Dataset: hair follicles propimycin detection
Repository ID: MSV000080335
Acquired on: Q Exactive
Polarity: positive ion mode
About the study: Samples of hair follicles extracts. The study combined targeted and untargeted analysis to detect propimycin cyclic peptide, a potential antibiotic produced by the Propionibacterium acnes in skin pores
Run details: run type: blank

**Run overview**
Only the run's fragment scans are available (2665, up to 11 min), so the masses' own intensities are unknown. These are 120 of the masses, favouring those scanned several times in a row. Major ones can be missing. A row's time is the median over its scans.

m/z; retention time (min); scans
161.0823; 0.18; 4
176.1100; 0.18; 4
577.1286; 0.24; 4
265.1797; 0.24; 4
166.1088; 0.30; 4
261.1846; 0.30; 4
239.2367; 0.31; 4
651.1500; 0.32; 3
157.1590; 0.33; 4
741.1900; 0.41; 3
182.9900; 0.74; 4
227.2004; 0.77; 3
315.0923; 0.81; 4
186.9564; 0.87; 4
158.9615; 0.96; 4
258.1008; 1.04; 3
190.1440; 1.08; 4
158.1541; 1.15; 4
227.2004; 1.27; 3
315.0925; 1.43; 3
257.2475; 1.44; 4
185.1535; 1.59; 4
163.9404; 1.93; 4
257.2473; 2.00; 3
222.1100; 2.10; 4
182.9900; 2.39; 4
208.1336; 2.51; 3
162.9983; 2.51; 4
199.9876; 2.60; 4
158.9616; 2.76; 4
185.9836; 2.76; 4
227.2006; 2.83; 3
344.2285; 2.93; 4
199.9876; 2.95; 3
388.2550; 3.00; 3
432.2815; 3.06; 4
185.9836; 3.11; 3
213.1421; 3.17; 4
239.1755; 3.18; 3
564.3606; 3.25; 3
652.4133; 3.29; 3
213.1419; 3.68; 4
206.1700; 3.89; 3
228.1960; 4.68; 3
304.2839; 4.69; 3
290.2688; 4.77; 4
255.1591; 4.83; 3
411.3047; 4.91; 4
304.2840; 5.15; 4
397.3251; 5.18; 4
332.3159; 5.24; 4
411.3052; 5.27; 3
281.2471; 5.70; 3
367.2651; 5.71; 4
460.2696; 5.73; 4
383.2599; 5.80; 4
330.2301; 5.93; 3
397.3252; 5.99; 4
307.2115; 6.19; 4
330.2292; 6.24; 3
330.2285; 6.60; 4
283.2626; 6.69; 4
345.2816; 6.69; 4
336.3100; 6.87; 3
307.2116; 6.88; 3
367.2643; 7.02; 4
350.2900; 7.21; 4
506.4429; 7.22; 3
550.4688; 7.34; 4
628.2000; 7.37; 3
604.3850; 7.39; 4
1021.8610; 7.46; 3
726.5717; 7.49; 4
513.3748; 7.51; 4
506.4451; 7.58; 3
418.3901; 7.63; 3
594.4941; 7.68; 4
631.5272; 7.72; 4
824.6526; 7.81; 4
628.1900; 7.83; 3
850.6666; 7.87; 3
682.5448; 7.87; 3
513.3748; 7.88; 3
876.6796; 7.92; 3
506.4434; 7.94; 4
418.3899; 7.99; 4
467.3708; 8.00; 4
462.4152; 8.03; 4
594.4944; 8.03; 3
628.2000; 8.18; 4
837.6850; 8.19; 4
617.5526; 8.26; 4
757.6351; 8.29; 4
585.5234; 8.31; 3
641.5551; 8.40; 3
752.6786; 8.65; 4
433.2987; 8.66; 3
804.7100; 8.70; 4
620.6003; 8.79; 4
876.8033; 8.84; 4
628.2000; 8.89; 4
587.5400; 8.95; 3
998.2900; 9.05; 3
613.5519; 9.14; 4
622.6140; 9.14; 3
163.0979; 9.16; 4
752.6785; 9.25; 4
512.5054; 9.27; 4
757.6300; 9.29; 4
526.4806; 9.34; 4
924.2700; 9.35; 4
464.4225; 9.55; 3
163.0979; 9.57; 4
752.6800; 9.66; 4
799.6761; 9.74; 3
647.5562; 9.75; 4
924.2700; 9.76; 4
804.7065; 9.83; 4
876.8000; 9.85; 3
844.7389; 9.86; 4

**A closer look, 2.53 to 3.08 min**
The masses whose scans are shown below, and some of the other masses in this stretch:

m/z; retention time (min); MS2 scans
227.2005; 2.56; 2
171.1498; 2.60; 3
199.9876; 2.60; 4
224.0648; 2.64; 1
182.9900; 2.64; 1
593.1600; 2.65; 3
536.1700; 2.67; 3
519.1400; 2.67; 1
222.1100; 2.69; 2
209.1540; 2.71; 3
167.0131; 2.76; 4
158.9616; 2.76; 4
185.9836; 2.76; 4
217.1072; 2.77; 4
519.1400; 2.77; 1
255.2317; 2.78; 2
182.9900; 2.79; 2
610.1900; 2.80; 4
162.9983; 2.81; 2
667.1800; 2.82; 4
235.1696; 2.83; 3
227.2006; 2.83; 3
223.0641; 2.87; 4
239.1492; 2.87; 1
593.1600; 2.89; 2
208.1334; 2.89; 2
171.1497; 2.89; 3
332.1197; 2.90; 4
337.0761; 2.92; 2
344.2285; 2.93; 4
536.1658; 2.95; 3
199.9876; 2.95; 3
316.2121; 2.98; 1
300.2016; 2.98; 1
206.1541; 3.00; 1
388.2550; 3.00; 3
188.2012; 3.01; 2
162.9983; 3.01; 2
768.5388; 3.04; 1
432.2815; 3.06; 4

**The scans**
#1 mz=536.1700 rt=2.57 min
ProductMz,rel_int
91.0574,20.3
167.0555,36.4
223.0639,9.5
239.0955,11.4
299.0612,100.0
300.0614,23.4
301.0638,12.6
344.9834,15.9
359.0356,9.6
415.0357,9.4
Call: Reads as siloxane background ion. (p = 0.95)

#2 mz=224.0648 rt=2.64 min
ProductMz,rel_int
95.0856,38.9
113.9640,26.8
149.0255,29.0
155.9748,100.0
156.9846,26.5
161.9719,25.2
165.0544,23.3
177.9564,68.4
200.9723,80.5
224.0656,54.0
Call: Unassigned.

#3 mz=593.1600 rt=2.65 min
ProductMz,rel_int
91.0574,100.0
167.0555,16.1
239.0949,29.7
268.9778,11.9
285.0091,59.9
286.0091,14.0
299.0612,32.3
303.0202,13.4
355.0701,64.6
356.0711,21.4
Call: Reads as siloxane background ion. (p = 0.95)

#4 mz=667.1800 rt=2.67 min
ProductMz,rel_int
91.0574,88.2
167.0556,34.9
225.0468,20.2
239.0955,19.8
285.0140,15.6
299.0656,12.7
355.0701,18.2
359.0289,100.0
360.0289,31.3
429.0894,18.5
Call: Reads as siloxane background ion. (p = 0.95)

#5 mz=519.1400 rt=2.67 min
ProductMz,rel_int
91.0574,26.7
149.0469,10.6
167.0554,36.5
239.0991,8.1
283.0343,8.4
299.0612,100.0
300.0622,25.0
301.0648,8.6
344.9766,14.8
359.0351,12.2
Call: Reads as siloxane background ion. (p = 0.95)

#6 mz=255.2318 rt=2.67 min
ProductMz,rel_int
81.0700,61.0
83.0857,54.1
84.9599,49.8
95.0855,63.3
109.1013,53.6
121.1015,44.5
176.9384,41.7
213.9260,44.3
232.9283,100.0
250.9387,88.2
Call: The ion is C16H31O2+.

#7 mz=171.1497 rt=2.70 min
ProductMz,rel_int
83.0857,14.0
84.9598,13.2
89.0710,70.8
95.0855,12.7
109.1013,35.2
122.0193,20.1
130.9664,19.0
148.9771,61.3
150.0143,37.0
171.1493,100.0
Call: Ion formula probably C9H19N2O+.

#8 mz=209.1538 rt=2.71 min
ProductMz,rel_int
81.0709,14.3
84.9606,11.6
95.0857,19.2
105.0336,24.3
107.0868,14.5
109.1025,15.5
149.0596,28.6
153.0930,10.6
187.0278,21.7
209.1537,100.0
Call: Ion formula probably C13H21O2+. (p = 0.87).
Peak assignments:
  81.0709: C6H9+
  95.0857: C7H11+
  105.0336: C7H5O+
  107.0868: C8H11+
  109.1025: C8H13+
  209.1537: precursor

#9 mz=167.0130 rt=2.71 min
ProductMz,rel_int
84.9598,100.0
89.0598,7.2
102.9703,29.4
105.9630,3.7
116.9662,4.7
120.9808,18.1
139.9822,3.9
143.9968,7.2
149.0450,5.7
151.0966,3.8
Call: Reads as inorganic or metal-containing ion. (p = 0.80)

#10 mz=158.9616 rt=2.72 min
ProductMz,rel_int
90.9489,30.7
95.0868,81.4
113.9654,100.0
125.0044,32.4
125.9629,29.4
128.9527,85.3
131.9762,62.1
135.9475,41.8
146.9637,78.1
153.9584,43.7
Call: Reads as salt cluster ion. (p = 0.80)

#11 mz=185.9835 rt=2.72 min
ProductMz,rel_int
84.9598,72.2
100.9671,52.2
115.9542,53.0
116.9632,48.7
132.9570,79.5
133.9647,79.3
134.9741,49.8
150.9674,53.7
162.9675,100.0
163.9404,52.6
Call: Reads as inorganic or metal-containing ion. (p = 0.80)

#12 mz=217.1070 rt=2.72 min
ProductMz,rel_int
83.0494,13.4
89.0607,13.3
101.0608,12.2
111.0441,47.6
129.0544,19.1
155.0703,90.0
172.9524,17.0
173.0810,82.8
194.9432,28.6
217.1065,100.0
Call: Ion formula probably C10H17O5+. (p = 0.86).
Peak assignments:
  83.0494: C5H7O+
  89.0607: C4H9O2+
  101.0608: C5H9O2+
  111.0441: C6H7O2+
  129.0544: C6H9O3+ (C4H8O2 lost)
  155.0703: C8H11O3+ (C2H6O2 lost)
  173.0810: C8H13O4+ (C2H4O lost)
  217.1065: precursor

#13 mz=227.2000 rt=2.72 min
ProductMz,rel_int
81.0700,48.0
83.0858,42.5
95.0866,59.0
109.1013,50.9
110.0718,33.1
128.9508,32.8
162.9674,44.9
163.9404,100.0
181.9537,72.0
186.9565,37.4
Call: Likely formula C14H26O2 ([M+H]+, ion C14H27O2+). Some main peaks are unassigned, so the spectrum may be mixed.

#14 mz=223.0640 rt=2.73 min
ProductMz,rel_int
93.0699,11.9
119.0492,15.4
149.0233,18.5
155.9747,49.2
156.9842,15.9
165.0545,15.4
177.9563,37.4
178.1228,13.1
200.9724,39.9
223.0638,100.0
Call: No confident match or formula.

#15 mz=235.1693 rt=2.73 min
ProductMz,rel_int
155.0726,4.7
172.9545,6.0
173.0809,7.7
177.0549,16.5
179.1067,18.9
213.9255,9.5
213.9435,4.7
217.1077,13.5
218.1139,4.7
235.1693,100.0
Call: The ion is C13H24NaO2+. This ion alone may not settle the call.

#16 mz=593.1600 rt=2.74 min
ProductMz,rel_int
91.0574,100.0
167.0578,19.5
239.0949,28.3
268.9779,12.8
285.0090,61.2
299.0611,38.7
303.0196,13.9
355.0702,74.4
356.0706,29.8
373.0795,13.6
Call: Reads as siloxane background ion. (p = 0.95)

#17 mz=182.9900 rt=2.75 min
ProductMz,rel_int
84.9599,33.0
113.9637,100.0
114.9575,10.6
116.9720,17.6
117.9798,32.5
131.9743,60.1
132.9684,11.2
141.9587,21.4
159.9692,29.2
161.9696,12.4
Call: Reads as inorganic or metal-containing ion. (p = 0.80)

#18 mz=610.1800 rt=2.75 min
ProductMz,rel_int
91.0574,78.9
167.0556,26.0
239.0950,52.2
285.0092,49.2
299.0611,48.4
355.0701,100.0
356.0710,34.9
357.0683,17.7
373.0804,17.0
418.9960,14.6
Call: Reads as siloxane background ion. (p = 0.95)

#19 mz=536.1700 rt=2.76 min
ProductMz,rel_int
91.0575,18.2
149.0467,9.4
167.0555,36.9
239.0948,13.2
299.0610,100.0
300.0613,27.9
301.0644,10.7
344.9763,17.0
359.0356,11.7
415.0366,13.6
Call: Reads as siloxane background ion. (p = 0.95)

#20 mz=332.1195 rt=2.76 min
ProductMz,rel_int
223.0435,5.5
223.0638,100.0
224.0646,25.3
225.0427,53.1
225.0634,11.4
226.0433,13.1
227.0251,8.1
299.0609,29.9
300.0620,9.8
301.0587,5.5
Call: Reads as siloxane background ion. (p = 0.95)

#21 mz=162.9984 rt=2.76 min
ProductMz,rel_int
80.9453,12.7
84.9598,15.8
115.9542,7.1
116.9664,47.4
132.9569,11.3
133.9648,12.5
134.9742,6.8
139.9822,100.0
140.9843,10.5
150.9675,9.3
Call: Reads as inorganic or metal-containing ion. (p = 0.80)

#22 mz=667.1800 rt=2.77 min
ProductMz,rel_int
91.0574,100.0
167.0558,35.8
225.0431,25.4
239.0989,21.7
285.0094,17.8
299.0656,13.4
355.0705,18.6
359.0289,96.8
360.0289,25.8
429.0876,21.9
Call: Reads as siloxane background ion. (p = 0.95)

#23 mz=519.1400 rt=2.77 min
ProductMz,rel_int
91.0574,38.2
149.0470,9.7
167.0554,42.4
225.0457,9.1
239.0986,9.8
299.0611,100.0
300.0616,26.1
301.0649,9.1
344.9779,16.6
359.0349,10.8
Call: Reads as siloxane background ion. (p = 0.95)

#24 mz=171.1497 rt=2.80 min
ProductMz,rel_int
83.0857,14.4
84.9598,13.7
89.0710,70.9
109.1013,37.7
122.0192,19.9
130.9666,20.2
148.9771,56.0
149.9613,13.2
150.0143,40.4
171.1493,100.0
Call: Ion formula probably C9H19N2O+.

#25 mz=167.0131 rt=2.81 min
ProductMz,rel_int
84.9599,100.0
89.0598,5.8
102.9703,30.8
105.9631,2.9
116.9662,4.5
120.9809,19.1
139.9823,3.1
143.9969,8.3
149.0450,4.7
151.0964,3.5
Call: Reads as inorganic or metal-containing ion. (p = 0.80)

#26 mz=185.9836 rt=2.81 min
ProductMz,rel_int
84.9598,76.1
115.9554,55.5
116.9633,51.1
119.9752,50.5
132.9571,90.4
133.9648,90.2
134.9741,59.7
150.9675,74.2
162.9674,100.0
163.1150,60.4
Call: Reads as inorganic or metal-containing ion. (p = 0.80)

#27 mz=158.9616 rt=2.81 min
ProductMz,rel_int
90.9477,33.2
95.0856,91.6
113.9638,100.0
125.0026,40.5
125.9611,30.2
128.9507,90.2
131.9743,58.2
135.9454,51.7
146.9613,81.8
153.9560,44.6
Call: Reads as salt cluster ion. (p = 0.80)

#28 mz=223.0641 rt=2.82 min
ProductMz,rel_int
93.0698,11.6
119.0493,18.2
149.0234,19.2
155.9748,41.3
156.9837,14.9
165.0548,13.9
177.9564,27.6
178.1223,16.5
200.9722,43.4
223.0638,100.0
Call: No annotation.

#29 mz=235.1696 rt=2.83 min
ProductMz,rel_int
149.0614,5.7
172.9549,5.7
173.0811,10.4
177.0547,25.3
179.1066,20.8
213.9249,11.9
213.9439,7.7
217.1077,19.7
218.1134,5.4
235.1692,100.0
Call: Ion formula probably C15H23O2+.

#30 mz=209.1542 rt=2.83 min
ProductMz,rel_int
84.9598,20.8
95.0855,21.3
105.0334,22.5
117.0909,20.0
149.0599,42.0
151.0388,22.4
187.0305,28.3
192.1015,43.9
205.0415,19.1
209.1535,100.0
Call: No confident match or formula.

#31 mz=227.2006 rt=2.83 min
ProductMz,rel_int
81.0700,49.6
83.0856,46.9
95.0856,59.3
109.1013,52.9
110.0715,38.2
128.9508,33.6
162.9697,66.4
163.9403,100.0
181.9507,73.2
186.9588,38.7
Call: Likely formula C14H26O2 ([M+H]+, ion C14H27O2+). Some main peaks are unassigned, so the spectrum may be mixed.

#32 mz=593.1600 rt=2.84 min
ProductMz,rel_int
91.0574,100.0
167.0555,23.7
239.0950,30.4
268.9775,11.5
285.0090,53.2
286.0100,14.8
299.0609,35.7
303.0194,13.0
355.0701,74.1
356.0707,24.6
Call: Reads as siloxane background ion. (p = 0.95)

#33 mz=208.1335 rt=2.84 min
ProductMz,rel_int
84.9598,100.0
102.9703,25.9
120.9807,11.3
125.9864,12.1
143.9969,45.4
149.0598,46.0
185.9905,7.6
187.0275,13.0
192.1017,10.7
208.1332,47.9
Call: Ion formula probably C12H18NO2+. Some main peaks are unassigned, so the spectrum may be mixed.

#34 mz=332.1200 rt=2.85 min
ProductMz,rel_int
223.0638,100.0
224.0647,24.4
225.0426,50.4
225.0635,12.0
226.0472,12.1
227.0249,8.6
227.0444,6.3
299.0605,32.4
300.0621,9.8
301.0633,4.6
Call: Reads as siloxane background ion. (p = 0.95)

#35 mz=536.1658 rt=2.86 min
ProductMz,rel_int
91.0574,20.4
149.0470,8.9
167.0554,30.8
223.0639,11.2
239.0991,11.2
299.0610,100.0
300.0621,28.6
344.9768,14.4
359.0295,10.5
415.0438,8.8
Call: Reads as siloxane background ion. (p = 0.95)

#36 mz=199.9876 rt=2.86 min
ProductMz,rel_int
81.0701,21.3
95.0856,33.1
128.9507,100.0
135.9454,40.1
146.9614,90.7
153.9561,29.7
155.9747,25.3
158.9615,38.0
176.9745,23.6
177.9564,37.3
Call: Reads as inorganic or metal-containing ion. (p = 0.80)

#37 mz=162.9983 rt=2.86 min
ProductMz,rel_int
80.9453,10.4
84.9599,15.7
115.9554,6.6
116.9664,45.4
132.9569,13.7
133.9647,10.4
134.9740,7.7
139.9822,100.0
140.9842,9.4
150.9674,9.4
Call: Reads as inorganic or metal-containing ion. (p = 0.80)

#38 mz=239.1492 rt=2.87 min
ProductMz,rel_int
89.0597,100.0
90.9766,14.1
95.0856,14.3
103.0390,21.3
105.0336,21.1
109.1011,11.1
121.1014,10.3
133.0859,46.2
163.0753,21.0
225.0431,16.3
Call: Likely formula C10H22O6 ([M+H]+, ion C10H23O6+). (p = 0.83).
Peak assignments:
  89.0597: C4H9O2+
  95.0856: C7H11+
  103.0390: C4H7O3+
  105.0336: C7H5O+
  109.1011: C8H13+
  121.1014: C9H13+
  133.0859: C6H13O3+
Structure candidates for C10H22O6 [M+H]+, most likely first:
  pentaethylene glycol, OCCOCCOCCOCCOCCO: 43%
  not listed: 57%

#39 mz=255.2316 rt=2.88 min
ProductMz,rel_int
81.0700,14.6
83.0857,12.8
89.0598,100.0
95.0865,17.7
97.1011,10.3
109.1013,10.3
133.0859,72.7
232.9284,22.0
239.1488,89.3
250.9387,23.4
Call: The ion is C16H31O2+. A better scan would help confirm this. Some main peaks are unassigned, so the spectrum may be mixed.

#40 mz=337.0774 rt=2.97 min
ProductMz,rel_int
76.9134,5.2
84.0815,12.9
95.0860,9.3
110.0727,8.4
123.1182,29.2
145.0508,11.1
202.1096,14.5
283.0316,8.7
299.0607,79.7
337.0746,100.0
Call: Low-mass fragments fit 123.1182 C9H15+, 95.0860 C7H11+, 84.0815 C5H10N+. Possible markers: 84.0815 (lysine or pipecolate immonium).

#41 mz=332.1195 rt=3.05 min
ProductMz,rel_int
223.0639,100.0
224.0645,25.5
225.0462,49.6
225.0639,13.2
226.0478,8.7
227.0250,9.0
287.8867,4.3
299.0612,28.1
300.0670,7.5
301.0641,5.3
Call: Reads as siloxane background ion. (p = 0.95)

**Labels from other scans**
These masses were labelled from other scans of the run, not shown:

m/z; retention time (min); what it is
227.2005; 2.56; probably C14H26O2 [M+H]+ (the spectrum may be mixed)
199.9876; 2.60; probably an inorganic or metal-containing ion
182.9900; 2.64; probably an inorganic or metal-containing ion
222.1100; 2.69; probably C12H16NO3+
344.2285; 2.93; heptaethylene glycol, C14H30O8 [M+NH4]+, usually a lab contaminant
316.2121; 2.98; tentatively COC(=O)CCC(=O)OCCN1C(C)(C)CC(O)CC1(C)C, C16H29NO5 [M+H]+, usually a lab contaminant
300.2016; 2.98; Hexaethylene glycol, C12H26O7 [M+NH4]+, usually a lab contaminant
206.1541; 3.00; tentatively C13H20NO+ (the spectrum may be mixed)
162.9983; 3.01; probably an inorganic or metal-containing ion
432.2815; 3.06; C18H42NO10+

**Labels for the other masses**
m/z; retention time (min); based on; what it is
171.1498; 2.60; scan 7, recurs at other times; tentatively C9H19N2O+ (perhaps background, or a peak's tail)
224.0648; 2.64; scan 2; unassigned
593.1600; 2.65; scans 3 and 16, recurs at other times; probably a siloxane background ion (perhaps background, or a peak's tail)
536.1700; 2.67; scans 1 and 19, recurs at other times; probably a siloxane background ion (perhaps background, or a peak's tail)
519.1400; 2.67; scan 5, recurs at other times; probably a siloxane background ion (perhaps background, or a peak's tail)
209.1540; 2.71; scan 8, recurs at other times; tentatively C13H21O2+ (perhaps background, or a peak's tail)
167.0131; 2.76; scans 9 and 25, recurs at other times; probably an inorganic or metal-containing ion (perhaps background, or a peak's tail)
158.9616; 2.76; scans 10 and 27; probably a salt cluster ion
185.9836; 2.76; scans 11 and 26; probably an inorganic or metal-containing ion
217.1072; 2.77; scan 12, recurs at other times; tentatively C10H17O5+ (perhaps background, or a peak's tail)
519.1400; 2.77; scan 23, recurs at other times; probably a siloxane background ion (perhaps background, or a peak's tail)
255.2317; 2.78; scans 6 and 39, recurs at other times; probably C16H31O2+ (perhaps background, or a peak's tail)
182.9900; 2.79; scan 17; probably an inorganic or metal-containing ion
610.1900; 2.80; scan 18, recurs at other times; probably a siloxane background ion (perhaps background, or a peak's tail)
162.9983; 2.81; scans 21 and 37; probably an inorganic or metal-containing ion
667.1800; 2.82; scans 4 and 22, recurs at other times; probably a siloxane background ion (perhaps background, or a peak's tail)
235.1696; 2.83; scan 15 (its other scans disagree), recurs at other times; probably C13H24NaO2+ (perhaps background, or a peak's tail)
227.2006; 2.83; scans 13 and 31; probably C14H26O2 [M+H]+ (the spectrum may be mixed)
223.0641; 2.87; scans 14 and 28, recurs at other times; unassigned (perhaps background, or a peak's tail)
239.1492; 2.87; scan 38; probably C10H22O6 [M+H]+
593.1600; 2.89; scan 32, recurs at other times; probably a siloxane background ion (perhaps background, or a peak's tail)
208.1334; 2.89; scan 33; tentatively C12H18NO2+ (the spectrum may be mixed)
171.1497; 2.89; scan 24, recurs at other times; tentatively C9H19N2O+ (perhaps background, or a peak's tail)
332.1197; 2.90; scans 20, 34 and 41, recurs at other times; probably a siloxane background ion (perhaps background, or a peak's tail)
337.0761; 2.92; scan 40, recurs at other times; unassigned (perhaps background, or a peak's tail)
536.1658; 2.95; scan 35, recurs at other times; probably a siloxane background ion (perhaps background, or a peak's tail)
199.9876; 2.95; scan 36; probably an inorganic or metal-containing ion
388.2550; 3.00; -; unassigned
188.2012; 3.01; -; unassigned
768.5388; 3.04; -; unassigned